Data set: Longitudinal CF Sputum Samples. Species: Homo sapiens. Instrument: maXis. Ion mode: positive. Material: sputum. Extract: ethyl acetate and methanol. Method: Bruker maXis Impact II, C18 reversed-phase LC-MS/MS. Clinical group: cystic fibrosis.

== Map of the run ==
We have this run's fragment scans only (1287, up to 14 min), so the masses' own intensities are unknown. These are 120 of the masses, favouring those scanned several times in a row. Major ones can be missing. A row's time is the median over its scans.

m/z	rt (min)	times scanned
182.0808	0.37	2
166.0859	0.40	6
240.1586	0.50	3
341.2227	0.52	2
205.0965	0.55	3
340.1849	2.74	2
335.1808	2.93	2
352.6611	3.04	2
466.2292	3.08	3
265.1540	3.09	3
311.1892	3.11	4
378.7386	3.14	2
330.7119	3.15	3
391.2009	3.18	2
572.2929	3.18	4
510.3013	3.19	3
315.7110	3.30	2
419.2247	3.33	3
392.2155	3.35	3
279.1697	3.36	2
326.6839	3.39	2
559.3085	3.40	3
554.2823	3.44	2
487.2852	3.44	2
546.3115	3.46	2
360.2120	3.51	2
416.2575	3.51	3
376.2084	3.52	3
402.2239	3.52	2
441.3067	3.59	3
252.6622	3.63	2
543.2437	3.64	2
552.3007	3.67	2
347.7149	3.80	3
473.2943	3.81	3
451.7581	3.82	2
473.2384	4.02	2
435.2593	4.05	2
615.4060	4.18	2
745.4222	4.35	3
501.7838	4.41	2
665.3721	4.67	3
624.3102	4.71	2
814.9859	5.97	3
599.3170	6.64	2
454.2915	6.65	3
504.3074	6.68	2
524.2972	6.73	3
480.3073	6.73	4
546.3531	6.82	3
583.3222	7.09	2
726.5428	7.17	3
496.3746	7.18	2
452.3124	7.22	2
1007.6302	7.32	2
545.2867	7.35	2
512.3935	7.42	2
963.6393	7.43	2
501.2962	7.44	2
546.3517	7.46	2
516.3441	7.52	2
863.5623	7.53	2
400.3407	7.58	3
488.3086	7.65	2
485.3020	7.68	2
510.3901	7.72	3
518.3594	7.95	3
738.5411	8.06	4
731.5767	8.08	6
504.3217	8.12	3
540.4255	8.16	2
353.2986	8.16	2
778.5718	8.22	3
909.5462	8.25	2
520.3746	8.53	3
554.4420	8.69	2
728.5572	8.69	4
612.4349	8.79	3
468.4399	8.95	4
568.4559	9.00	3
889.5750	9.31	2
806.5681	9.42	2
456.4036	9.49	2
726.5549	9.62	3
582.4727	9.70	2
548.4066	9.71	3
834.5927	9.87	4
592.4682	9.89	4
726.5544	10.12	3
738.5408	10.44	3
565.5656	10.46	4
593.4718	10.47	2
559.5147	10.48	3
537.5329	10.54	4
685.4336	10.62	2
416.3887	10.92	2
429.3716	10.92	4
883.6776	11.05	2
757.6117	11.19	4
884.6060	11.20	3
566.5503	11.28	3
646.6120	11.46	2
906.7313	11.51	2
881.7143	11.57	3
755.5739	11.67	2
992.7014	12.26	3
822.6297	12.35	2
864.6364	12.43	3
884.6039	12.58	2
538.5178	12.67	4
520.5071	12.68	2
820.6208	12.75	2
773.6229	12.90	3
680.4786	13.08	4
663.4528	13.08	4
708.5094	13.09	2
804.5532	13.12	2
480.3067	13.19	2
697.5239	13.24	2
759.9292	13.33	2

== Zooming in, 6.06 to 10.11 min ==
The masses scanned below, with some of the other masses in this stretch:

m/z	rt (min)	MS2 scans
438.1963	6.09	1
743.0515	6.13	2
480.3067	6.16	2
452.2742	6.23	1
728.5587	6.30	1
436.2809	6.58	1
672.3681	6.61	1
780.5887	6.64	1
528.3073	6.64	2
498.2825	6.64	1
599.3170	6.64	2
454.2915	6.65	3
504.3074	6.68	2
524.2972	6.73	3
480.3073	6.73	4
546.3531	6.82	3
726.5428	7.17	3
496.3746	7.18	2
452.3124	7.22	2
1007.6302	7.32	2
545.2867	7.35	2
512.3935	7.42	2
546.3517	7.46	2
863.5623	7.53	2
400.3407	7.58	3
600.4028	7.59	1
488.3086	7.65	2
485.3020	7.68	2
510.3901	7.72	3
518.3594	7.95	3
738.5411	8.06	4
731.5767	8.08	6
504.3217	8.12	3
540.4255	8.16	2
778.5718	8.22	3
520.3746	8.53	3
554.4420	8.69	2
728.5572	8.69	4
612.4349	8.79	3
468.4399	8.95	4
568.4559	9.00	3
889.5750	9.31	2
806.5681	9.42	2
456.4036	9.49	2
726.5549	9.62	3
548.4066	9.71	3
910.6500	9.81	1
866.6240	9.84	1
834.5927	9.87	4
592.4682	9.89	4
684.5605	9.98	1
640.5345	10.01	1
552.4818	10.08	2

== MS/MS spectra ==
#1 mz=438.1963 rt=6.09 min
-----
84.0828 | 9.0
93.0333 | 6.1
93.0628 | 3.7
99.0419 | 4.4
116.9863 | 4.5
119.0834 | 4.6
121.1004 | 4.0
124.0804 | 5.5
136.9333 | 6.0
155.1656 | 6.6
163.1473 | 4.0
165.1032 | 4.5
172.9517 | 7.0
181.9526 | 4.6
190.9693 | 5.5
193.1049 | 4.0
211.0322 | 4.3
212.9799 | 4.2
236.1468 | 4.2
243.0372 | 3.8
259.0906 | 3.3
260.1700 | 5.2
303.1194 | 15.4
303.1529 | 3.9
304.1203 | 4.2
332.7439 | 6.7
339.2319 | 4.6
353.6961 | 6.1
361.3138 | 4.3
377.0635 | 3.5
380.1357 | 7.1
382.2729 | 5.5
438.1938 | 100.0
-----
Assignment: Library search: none. Formula: undetermined. Fragments with one fitting formula: 163.1473 C12H19+, 93.0333 C6H5O+.

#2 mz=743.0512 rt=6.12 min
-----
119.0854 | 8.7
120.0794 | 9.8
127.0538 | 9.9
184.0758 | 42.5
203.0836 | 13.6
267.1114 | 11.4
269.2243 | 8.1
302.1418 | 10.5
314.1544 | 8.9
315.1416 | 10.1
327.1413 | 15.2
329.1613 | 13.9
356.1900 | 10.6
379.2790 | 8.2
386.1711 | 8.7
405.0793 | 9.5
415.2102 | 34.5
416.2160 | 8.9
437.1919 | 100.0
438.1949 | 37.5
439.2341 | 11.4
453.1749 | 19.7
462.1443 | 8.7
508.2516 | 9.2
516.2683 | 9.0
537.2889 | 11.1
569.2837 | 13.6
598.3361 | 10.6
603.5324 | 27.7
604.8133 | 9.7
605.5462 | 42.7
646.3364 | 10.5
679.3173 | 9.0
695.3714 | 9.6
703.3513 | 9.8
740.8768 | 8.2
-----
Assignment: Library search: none. Formula: undetermined. Fragments with one fitting formula: 127.0538 C10H7+, 119.0854 C9H11+.

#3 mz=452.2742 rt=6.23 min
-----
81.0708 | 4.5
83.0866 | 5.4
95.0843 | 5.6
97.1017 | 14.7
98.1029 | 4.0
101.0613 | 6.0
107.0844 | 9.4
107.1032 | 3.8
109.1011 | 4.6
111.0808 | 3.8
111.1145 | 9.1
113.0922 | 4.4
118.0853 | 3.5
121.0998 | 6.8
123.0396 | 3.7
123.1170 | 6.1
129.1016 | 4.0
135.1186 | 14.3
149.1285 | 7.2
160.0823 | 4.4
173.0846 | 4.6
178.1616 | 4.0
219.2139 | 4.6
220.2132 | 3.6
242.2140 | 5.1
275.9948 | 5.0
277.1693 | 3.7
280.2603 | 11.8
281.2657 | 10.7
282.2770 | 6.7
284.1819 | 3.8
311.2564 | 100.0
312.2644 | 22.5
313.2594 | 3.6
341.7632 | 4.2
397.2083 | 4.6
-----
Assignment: Lipid: LPE 16:1 (C21H42NO7P, [M+H]+). Double-bond position and branching are not determined.
Peaks: 95.0843 C7H11+ | 97.1017 C7H13+ | 107.0844 C8H11+ | 109.1011 C8H13+ | 123.1170 C9H15+ | 311.2564 C19H35O3+

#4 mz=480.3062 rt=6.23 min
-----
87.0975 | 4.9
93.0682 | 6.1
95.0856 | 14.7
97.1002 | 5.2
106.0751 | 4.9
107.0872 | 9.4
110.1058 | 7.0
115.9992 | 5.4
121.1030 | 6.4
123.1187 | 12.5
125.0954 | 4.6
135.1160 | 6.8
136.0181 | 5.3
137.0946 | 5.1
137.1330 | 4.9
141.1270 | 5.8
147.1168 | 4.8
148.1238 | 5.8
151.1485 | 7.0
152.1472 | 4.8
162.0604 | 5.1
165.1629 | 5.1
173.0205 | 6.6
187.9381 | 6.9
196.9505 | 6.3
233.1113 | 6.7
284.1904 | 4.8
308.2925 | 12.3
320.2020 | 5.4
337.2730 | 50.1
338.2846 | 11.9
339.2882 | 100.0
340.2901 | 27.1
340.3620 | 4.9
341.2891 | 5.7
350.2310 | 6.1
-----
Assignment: LPE 18:1, C23H46NO7P, [M+H]+; lysophosphatidylethanolamine by its class-specific fragments.
Peaks: 95.0856 C7H11+ | 97.1002 C7H13+ | 125.0954 C8H13O+ | 135.1160 C10H15+ | 137.1330 C10H17+ | 141.1270 C9H17O+ | 147.1168 C11H15+ | 151.1485 C11H19+ | 165.1629 C12H21+ | 173.0205 C3H10O6P+ | 337.2730 C21H37O3+ | 339.2882 C21H39O3+ | 350.2310 C20H32NO4+

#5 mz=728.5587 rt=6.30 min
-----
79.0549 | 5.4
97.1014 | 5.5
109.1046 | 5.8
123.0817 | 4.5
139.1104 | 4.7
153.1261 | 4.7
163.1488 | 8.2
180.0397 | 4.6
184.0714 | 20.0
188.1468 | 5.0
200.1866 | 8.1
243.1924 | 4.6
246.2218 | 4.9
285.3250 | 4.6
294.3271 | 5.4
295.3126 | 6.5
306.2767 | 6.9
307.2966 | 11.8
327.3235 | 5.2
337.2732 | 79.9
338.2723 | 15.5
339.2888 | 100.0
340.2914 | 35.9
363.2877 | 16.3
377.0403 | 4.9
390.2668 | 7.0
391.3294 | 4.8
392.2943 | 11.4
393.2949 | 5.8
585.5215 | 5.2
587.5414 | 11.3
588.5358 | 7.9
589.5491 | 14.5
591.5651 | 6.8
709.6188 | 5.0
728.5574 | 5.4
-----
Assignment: Composition C41H79NO7P+; not identified further. Estimated probability 0.98.
Peaks: 79.0549 C6H7+ | 97.1014 C7H13+ | 153.1261 C10H17O+ | 246.2218 C17H28N+ | 337.2732 C21H37O3+ | 339.2888 C21H39O3+ | 363.2877 C23H39O3+ | 392.2943 C27H38NO+ | 585.5215 C39H69O3+ | 728.5574 C41H79NO7P+ (precursor)

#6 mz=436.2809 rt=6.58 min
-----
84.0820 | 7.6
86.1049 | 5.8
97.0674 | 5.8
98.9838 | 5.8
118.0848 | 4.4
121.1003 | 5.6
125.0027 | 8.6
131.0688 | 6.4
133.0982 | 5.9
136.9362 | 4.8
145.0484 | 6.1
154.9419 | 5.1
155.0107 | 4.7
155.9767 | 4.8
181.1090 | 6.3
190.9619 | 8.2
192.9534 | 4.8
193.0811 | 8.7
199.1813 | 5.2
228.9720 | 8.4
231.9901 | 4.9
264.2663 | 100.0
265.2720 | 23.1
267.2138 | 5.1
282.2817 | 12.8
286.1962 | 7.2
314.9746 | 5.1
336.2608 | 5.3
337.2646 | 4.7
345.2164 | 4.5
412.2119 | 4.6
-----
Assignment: Best ion formula, uncertain: C21H43NO6P+.

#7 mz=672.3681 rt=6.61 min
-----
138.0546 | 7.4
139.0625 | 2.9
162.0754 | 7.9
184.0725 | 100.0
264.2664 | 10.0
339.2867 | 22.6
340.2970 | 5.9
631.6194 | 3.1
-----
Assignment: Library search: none. Formula: undetermined. Fragments with one fitting formula: 162.0754 C6H12NO4+, 138.0546 C7H8NO2+.

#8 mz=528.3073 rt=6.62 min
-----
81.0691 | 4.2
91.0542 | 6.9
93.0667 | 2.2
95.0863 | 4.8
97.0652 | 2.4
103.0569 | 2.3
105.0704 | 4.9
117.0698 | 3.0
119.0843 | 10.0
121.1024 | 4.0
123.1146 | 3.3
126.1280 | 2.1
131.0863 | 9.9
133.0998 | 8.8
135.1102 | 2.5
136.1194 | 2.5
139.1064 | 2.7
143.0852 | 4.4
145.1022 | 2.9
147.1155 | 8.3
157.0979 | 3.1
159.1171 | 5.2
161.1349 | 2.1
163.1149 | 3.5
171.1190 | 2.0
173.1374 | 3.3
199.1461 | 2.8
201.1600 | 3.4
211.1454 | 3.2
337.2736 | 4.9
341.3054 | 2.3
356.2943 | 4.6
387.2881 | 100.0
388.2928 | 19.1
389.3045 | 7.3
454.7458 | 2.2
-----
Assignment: Lipid: LPE 22:5 (C27H46NO7P, [M+H]+). The chain is known only by its carbons and double bonds.
Peaks: 81.0691 C6H9+ | 91.0542 C7H7+ | 95.0863 C7H11+ | 105.0704 C8H9+ | 119.0843 C9H11+ | 143.0852 C11H11+ | 147.1155 C11H15+ | 159.1171 C12H15+ | 337.2736 C21H37O3+ | 356.2943 C24H38NO+ | 387.2881 C25H39O3+ | 389.3045 C25H41O3+

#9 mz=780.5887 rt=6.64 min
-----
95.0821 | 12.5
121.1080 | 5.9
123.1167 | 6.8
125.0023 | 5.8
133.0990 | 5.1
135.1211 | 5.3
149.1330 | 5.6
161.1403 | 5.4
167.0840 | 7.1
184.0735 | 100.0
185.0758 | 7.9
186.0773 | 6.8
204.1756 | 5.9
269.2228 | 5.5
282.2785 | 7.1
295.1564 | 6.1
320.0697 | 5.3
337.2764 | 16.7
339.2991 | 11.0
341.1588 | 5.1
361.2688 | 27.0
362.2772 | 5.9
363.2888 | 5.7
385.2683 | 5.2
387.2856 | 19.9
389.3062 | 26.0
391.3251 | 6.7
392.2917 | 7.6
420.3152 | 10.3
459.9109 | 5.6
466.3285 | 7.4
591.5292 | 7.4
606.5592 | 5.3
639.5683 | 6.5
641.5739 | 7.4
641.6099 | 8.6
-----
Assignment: Best ion formula, uncertain: C45H83NO7P+. Estimated probability 0.71. Class: Glycerophospholipids.
Peaks: 123.1167 C9H15+ | 149.1330 C11H17+ | 282.2785 C18H36NO+ | 337.2764 C24H35N+• | 363.2888 C23H39O3+ | 389.3062 C28H39N+• | 392.2917 C20H43NO4P+ | 466.3285 C23H49NO6P+ | 606.5592 C42H72NO+ | 639.5683 C43H75O3+

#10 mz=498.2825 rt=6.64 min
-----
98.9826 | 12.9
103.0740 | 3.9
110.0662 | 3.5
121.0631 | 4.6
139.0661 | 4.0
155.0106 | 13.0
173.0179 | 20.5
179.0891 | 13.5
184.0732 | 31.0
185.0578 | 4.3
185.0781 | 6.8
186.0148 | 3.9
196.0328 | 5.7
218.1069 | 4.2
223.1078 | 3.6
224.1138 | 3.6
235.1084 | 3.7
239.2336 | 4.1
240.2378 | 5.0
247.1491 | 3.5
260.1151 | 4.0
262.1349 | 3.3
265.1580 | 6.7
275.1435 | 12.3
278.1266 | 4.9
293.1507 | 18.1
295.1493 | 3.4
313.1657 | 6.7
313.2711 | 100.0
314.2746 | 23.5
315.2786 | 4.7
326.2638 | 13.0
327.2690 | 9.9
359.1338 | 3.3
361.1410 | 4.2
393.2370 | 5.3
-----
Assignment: Composition C22H45NO9P+; not identified further. This scan alone may not settle the call.

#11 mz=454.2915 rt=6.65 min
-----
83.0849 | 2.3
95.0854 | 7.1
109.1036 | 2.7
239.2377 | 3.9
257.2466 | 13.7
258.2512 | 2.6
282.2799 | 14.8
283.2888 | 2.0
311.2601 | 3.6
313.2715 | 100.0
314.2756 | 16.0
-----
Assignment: LPE 16:0, C21H44NO7P, [M+H]+; lysophosphatidylethanolamine by its class-specific fragments. Branching and the place of the chain on the backbone are not determined.
Peaks: 95.0854 C7H11+ | 257.2466 C16H33O2+

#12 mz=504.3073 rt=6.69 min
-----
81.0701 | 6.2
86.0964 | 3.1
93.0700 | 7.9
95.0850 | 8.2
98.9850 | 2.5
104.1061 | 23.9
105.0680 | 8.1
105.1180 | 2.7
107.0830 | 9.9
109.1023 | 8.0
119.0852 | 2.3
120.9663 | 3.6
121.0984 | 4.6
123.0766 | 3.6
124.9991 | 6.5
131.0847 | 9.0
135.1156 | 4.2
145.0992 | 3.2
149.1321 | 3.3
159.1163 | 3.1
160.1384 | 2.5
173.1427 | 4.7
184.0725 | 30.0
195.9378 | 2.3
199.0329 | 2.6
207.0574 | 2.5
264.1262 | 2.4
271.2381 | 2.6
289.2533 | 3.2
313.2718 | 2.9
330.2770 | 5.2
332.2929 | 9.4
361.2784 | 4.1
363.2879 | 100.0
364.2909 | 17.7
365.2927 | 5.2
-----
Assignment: Composition C25H47NO7P+; not identified further. Estimated probability 0.99.
Peaks: 81.0701 C6H9+ | 93.0700 C7H9+ | 95.0850 C7H11+ | 104.1061 C5H14NO+ | 124.9991 C2H6O4P+ | 131.0847 C10H11+ | 135.1156 C10H15+ | 363.2879 C23H39O3+

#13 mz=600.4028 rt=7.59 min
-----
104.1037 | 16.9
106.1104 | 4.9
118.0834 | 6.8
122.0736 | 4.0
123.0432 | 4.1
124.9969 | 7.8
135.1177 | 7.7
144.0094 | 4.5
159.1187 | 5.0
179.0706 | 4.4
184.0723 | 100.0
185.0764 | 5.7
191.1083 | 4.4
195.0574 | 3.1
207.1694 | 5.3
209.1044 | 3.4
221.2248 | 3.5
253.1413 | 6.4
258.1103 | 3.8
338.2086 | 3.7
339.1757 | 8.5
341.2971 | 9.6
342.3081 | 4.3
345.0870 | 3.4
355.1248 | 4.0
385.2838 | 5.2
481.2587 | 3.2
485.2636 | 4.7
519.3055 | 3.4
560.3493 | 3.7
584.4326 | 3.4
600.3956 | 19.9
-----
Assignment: Likely formula C32H58NO7P ([M+H]+, ion C32H59NO7P+). Estimated probability 0.78. Class: Glycerophospholipids. This scan alone may not settle the call.
Peaks: 123.0432 C7H7O2+ | 179.0706 C10H11O3+ | 600.3956 C32H59NO7P+ (precursor)

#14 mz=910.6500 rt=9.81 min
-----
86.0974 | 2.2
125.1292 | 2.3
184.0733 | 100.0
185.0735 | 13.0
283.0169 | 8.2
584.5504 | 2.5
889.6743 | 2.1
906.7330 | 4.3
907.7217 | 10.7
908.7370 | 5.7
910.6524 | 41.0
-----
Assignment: Best ion formula, uncertain: C49H94NNaO10P+. Another ion of the same compound would help confirm this. Estimated probability 0.72.

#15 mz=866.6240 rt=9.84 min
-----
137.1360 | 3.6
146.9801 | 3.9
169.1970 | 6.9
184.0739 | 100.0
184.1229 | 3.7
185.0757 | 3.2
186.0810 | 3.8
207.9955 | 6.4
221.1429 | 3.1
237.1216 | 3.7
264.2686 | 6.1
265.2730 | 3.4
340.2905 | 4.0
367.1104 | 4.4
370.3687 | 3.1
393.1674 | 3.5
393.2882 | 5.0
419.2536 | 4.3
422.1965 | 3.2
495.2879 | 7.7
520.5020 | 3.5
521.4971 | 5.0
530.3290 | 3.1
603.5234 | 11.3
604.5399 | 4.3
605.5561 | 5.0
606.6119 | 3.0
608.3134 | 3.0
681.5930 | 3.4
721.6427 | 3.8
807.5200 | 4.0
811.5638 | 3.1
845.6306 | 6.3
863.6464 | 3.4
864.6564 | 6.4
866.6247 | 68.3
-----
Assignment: Best ion formula, uncertain: C49H89NO9P+.

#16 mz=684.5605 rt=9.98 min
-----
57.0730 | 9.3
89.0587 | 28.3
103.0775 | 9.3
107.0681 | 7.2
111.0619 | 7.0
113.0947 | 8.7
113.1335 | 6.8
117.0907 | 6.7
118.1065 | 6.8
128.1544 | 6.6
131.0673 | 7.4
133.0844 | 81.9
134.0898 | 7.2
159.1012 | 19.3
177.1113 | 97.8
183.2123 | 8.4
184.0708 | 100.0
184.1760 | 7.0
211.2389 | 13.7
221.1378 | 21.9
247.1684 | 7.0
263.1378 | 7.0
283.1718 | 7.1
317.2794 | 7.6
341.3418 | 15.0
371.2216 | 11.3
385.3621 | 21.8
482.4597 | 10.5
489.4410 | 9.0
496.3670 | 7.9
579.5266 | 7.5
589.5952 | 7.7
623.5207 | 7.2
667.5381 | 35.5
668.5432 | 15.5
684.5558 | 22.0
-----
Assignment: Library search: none. Formula: undetermined. Fragments with one fitting formula: 159.1012 C8H15O3+, 117.0907 C6H13O2+.

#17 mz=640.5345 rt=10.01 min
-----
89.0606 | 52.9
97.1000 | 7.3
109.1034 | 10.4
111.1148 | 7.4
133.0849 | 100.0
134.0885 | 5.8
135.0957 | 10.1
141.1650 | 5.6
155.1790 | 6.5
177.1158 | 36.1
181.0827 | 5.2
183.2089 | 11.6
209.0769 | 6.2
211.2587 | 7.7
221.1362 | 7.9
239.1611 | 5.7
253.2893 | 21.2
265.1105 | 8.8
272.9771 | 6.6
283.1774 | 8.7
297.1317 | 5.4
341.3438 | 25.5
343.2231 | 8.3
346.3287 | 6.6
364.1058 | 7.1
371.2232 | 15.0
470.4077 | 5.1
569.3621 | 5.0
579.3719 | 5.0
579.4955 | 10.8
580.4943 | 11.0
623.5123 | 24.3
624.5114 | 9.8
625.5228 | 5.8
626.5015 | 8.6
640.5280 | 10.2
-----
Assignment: Tentatively CCCCCCCCCCCCCCCCCCOCCOCCOCCOCCOCCOCCOCCOCCO or a related isomer (C34H70O9, [M+NH4]+).

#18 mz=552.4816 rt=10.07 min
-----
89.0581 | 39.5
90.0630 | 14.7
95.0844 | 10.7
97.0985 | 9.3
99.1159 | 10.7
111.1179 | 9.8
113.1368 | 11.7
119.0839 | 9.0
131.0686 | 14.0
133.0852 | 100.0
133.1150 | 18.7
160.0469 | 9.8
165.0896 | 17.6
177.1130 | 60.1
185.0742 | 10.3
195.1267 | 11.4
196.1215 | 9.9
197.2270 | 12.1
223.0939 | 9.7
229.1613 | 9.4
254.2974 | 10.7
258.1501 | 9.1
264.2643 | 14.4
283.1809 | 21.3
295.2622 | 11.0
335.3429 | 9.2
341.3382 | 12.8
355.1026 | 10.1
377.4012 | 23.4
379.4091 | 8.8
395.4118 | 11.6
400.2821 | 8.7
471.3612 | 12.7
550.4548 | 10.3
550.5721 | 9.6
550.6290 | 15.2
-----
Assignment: Likely formula C30H62O7 ([M+NH4]+, ion C30H66NO7+).

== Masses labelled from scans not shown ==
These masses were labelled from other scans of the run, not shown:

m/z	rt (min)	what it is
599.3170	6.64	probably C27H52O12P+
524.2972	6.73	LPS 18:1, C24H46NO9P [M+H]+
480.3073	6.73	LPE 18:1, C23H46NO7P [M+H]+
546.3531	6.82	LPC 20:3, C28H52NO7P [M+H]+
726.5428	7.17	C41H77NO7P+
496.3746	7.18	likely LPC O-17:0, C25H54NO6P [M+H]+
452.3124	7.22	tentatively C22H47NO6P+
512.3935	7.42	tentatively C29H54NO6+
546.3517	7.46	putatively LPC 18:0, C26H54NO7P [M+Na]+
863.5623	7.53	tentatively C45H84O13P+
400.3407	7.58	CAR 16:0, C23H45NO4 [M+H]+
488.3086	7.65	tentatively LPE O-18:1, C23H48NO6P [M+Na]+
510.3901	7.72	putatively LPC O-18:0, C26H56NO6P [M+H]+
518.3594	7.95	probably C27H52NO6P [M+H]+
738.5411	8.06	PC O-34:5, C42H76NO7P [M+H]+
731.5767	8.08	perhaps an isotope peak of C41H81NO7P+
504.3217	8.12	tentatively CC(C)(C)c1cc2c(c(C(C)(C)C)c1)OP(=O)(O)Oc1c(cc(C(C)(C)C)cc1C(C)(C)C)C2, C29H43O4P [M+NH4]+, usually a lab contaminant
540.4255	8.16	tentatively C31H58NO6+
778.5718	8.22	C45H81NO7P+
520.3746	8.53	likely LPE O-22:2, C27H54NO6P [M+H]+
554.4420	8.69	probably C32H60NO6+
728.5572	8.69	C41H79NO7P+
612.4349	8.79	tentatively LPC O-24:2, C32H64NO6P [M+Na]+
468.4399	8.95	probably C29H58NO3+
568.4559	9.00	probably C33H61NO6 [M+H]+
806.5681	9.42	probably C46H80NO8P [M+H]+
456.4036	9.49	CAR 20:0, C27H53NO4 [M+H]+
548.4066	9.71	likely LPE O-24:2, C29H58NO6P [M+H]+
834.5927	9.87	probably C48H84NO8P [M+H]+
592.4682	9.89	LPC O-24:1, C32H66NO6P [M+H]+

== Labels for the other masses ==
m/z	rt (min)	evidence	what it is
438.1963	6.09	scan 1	unknown
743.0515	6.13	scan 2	unknown
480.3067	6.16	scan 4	LPE 18:1, C23H46NO7P [M+H]+
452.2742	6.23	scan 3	LPE 16:1, C21H42NO7P [M+H]+
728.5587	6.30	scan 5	C41H79NO7P+
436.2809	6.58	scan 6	tentatively C21H43NO6P+
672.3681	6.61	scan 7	unknown
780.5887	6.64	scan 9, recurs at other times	tentatively C45H83NO7P+ (perhaps background, or a peak's tail)
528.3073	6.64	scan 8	LPE 22:5, C27H46NO7P [M+H]+
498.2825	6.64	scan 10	probably C22H45NO9P+
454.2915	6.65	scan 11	LPE 16:0, C21H44NO7P [M+H]+
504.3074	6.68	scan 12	C25H47NO7P+
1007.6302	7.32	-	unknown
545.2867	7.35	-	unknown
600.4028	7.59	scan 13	probably C32H58NO7P [M+H]+
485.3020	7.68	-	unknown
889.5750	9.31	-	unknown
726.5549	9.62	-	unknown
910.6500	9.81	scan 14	tentatively C49H94NNaO10P+
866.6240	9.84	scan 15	tentatively C49H89NO9P+
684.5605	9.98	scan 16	unknown
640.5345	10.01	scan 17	tentatively CCCCCCCCCCCCCCCCCCOCCOCCOCCOCCOCCOCCOCCOCCO or an isomer, C34H70O9 [M+NH4]+, usually a lab contaminant
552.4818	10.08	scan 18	probably C30H62O7 [M+NH4]+